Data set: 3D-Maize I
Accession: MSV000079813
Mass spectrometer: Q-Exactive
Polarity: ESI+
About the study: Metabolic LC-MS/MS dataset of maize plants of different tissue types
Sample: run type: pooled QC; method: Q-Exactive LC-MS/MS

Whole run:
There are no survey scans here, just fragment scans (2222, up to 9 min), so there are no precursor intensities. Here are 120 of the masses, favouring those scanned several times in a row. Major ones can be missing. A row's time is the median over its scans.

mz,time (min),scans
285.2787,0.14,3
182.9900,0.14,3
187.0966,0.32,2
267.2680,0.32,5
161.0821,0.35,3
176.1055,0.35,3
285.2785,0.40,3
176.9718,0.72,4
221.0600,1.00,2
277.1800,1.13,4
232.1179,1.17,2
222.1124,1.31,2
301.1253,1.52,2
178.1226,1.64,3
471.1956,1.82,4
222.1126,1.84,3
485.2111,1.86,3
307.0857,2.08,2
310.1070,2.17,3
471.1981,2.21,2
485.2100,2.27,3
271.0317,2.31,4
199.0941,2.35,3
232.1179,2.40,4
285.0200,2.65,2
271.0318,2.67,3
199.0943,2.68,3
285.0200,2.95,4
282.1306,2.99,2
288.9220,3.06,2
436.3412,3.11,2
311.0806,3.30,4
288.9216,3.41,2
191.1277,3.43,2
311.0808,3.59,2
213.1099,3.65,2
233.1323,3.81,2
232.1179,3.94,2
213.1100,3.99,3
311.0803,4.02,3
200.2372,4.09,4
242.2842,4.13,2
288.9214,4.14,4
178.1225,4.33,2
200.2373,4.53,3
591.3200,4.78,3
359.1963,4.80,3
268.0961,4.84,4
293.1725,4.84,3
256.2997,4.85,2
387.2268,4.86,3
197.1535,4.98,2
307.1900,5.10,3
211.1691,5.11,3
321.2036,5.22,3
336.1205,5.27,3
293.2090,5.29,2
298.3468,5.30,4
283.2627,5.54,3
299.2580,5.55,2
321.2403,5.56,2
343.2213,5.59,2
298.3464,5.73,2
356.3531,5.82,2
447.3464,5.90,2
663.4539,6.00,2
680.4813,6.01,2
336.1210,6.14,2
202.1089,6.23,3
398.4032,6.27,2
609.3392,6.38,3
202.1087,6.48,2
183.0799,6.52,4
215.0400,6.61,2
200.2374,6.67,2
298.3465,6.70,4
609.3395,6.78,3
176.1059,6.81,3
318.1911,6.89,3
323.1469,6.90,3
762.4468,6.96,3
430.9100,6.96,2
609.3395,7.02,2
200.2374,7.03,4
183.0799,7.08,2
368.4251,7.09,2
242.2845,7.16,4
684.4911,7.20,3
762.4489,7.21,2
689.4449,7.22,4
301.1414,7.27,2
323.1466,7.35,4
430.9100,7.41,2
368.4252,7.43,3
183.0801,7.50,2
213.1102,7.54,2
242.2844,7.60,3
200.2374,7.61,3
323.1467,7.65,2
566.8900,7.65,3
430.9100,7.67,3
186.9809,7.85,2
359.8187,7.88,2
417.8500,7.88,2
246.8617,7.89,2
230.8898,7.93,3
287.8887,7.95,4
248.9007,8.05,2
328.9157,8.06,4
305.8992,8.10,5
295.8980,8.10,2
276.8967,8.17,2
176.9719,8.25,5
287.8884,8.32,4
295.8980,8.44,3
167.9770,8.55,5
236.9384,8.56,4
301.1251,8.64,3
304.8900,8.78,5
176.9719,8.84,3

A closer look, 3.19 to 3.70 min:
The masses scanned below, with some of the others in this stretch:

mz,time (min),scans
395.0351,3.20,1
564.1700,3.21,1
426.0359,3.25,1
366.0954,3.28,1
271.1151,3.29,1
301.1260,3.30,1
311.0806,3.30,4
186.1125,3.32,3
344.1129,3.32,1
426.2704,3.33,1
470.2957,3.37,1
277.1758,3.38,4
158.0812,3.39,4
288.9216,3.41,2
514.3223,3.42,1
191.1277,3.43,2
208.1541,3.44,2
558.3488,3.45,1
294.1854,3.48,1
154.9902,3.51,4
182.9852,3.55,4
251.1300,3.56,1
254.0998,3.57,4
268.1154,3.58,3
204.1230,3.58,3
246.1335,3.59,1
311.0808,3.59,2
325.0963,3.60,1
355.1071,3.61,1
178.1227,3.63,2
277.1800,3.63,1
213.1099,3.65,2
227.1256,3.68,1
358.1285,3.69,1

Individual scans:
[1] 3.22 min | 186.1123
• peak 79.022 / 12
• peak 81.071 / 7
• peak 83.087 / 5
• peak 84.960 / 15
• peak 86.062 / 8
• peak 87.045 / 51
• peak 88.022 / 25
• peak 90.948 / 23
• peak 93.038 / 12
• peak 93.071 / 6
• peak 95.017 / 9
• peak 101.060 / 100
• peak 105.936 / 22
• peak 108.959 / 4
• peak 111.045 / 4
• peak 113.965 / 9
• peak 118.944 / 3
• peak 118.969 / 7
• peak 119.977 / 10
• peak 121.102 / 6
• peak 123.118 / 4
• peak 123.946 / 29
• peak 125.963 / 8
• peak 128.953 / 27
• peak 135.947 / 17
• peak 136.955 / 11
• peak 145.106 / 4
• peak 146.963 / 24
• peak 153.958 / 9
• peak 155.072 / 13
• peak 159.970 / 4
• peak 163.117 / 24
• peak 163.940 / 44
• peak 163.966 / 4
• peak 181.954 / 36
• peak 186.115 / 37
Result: Ion formula probably C9H16NO3+. Much of the strong signal is not assigned to this ion.

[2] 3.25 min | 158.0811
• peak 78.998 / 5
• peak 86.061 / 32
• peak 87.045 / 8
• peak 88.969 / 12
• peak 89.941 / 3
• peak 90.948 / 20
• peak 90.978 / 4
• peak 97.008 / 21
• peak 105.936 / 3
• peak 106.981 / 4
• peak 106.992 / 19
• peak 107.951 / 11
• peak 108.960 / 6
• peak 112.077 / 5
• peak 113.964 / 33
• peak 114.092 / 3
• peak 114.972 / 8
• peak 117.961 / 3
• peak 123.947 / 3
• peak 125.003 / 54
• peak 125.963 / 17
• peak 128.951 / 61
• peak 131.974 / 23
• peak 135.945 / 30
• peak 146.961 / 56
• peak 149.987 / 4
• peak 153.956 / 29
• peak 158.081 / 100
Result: Ion formula C7H12NO3+; adduct and structure open. Another ion of the same compound would help confirm this. Much of the strong signal is not assigned to this ion.

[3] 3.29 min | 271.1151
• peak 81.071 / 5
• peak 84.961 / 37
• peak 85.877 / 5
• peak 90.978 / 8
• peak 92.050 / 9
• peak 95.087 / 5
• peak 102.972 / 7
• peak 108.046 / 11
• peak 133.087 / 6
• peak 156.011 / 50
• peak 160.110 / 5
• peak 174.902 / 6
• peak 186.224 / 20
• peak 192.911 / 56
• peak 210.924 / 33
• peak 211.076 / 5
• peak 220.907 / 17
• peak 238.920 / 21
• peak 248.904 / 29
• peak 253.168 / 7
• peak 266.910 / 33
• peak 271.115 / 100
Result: Reads as inorganic or metal-containing ion. This scan alone may not settle the call.

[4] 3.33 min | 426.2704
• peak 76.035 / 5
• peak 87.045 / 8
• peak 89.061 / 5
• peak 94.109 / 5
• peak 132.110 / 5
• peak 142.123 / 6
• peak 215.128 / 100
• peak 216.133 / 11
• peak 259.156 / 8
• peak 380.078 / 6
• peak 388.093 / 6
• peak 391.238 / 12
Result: Likely formula C19H36O9 ([M+NH4]+, ion C19H40NO9+). This scan alone may not settle the call.
Ranked candidates for C19H36O9 [M+NH4]+:
  O=C(O)CCCCCCCC(=O)OCCOCCOCCOCCOCCO (in silico) 11%
  not listed 89%
Assigned peaks:
  215.128 = C11H19O4+

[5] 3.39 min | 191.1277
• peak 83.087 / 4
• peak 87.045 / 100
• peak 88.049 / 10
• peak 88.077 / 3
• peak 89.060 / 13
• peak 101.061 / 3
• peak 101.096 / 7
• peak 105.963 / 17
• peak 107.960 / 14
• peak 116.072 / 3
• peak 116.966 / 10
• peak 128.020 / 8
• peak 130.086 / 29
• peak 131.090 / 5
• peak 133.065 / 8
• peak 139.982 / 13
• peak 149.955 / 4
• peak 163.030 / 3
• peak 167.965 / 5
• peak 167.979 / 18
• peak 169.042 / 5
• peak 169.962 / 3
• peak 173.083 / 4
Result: Likely formula C9H18O4 ([M+H]+, ion C9H19O4+).
Assigned peaks:
  101.096 = C6H13O+
  89.060 = C4H9O2+
  87.045 = C4H7O2+

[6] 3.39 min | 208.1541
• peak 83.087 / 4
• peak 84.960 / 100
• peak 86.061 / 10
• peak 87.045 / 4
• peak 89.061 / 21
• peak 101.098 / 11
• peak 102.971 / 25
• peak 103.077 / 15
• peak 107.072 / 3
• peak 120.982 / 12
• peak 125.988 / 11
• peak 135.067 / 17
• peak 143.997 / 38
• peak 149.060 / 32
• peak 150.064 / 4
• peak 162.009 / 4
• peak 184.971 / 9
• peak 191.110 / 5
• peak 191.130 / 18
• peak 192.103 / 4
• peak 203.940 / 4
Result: Elutes with scan 5, and together they fit one molecule, C9H18O4, as [M+H]+ there and [M+NH4]+ here. So this ion is probably C9H22NO4+.

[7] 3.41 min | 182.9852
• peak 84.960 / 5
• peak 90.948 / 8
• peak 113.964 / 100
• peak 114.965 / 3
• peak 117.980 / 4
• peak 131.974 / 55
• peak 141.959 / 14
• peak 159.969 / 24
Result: Reads as inorganic or metal-containing ion.

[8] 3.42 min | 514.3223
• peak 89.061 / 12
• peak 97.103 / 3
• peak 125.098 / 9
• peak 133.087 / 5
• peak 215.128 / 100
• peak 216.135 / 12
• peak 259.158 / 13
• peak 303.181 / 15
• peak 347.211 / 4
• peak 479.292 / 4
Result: Likely formula C23H44O11 ([M+NH4]+, ion C23H48NO11+). This scan alone may not settle the call.
Assigned peaks:
  259.158 = C16H21NO2+•
  215.128 = C11H19O4+

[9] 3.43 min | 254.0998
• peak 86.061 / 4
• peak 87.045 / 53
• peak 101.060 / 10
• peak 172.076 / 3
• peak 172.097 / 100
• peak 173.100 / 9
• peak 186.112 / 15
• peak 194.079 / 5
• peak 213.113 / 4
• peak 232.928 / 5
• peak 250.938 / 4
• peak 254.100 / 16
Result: Tentatively 2-[acetyl(2-acetyloxyethyl)amino]ethyl acetate, CC(=O)OCCN(CCOC(C)=O)C(C)=O (C10H17NO5, [M+Na]+). Class: Carboxylic acids and derivatives.
Ranked candidates for C10H17NO5 [M+Na]+:
  2-[acetyl(2-acetyloxyethyl)amino]ethyl acetate, CC(=O)OCCN(CCOC(C)=O)C(C)=O 64%
  not listed 36%
Assigned peaks:
  254.100 = C10H17NNaO5+ (precursor)
  194.079 = C8H13NNaO3+
  186.112 = C9H16NO3+
  172.097 = C8H14NO3+
  101.060 = C5H9O2+
  87.045 = C4H7O2+

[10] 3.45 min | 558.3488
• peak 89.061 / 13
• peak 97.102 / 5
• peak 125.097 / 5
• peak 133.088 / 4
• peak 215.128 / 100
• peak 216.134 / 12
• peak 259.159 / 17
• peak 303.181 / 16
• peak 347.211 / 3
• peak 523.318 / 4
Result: Ion formula probably C25H52NO12+. The call may need more than this one scan.
Assigned peaks:
  303.181 = C15H27O6+
  215.128 = C11H19O4+
  125.097 = C8H13O+
  97.102 = C7H13+

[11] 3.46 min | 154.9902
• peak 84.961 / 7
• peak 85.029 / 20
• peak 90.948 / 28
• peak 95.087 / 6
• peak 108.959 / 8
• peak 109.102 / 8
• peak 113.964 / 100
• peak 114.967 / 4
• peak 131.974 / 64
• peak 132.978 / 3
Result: Probably not a sample metabolite as such: iron adduct ion, FeC4H7N2O+.

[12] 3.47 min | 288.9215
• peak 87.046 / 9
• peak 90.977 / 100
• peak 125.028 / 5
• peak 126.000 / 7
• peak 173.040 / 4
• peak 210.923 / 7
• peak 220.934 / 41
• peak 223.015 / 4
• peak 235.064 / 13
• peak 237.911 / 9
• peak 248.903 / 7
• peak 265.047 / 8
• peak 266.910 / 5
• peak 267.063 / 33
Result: Reads as inorganic or metal-containing ion.

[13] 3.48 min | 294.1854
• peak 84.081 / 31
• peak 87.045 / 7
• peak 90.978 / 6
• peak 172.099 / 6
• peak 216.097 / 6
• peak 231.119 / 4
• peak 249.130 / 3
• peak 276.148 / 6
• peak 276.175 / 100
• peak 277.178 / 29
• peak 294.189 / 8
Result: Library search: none. Formula candidates: C20H24NO+ 0.92. Top candidate: [M+H]+ of C20H23NO. Under C20H24NO+: fragment formulas: 276.175 C20H22N+, 84.081 C5H10N+.

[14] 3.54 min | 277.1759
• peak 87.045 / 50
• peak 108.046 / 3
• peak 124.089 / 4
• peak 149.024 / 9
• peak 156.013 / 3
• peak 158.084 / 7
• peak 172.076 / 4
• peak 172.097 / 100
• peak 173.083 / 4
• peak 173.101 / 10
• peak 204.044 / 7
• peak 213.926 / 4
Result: Ion formula probably C12H25N2O5+.
Assigned peaks:
  172.097 = C8H14NO3+
  149.024 = C8H5O3+
  87.045 = C4H7O2+

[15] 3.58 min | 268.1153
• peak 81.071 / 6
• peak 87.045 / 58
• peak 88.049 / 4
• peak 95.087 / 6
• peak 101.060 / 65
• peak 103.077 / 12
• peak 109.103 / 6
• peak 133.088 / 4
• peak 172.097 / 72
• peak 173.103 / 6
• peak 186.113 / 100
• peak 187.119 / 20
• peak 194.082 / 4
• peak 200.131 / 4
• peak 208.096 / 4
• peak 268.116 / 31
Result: Likely formula C11H19NO5 ([M+Na]+, ion C11H19NNaO5+). Class: Carboxylic acids and derivatives. Another ion of the same compound would help confirm this.
Assigned peaks:
  268.116 = C11H19NNaO5+ (precursor)
  186.113 = C9H16NO3+
  172.097 = C8H14NO3+
  101.060 = C5H9O2+
  87.045 = C4H7O2+
  81.071 = C6H9+

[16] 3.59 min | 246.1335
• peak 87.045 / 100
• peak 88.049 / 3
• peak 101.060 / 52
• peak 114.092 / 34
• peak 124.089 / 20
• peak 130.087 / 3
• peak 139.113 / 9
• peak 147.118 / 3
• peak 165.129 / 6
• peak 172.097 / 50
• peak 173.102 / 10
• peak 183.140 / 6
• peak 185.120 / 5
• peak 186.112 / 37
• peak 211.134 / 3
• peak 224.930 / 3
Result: Likely formula C11H19NO5 ([M+H]+, ion C11H20NO5+). Class: Carboxylic acids and derivatives.
Ranked candidates for C11H19NO5 [M+H]+:
  CCC(=O)OCCN(CCOC(C)=O)C(C)=O (in silico) 14%
  CCC(=O)N(CCOC(C)=O)CCOC(C)=O (in silico) 5%
  not listed 81%
Assigned peaks:
  186.112 = C9H16NO3+
  172.097 = C8H14NO3+
  139.113 = C9H15O+
  114.092 = C6H12NO+
  101.060 = C5H9O2+
  87.045 = C4H7O2+

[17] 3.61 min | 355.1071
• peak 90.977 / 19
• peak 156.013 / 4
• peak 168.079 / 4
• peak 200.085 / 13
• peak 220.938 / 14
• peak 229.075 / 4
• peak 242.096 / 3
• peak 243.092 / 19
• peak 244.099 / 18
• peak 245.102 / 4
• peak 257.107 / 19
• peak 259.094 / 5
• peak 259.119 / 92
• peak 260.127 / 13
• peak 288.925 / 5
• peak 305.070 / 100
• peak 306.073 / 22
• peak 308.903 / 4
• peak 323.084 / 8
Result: Likely formula C14H18N4O5S ([M+H]+, ion C14H19N4O5S+).
Assigned peaks:
  260.127 = C13H16N4O2+•
  259.119 = C13H15N4O2+
  257.107 = C10H17N4O2S+
  244.099 = C9H16N4O2S+•
  243.092 = C9H15N4O2S+
  200.085 = C8H14N3OS+

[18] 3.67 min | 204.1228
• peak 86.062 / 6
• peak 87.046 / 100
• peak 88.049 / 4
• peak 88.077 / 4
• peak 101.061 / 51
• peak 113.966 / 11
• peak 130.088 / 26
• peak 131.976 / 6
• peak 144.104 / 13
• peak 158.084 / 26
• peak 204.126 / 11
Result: Ion formula C9H18NO4+; adduct and structure open. This scan alone may not settle the call. Much of the strong signal is not assigned to this ion.

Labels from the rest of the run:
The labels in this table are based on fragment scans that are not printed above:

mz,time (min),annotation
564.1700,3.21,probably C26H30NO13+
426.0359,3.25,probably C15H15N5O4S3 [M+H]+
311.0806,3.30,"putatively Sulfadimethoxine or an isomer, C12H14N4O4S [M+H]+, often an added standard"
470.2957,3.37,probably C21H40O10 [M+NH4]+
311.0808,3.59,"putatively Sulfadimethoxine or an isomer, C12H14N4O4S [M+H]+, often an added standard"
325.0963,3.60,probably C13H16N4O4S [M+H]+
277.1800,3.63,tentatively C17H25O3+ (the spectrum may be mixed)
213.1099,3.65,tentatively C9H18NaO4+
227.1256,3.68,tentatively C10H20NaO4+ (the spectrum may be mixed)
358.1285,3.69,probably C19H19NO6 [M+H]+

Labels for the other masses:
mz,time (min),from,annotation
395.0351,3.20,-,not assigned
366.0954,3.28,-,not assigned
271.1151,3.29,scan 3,probably an inorganic or metal-containing ion
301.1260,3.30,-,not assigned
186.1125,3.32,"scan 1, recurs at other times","tentatively C9H16NO3+ (the spectrum may be mixed) (perhaps background, or a peak's tail)"
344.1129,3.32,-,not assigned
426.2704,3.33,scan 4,probably C19H36O9 [M+NH4]+
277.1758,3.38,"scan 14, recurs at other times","tentatively C12H25N2O5+ (perhaps background, or a peak's tail)"
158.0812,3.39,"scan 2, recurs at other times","probably C7H12NO3+ (the spectrum may be mixed) (perhaps background, or a peak's tail)"
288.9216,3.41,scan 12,probably an inorganic or metal-containing ion
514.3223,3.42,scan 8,probably C23H44O11 [M+NH4]+
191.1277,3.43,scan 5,probably C9H18O4 [M+H]+
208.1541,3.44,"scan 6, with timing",probably [M+NH4]+ of the molecule that gives 191.1277 (C9H18O4)
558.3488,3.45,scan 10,tentatively C25H52NO12+
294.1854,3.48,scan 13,not assigned
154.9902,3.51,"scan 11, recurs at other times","probably an iron adduct ion (perhaps background, or a peak's tail)"
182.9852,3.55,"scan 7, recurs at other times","probably an inorganic or metal-containing ion (perhaps background, or a peak's tail)"
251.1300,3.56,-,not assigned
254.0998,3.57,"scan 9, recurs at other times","tentatively 2-[acetyl(2-acetyloxyethyl)amino]ethyl acetate, C10H17NO5 [M+Na]+, usually a lab contaminant (perhaps background, or a peak's tail)"
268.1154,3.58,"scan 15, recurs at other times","probably C11H19NO5 [M+Na]+ (perhaps background, or a peak's tail)"
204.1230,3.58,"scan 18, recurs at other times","probably C9H18NO4+ (the spectrum may be mixed) (perhaps background, or a peak's tail)"
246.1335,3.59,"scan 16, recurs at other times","probably C11H19NO5 [M+H]+ (perhaps background, or a peak's tail)"
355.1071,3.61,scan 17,probably C14H18N4O5S [M+H]+
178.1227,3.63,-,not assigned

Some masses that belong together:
- At 3.43 min, 2 masses probably come from one molecule, C9H18O4: 191.1277 [M+H]+ and 208.1541 [M+NH4]+.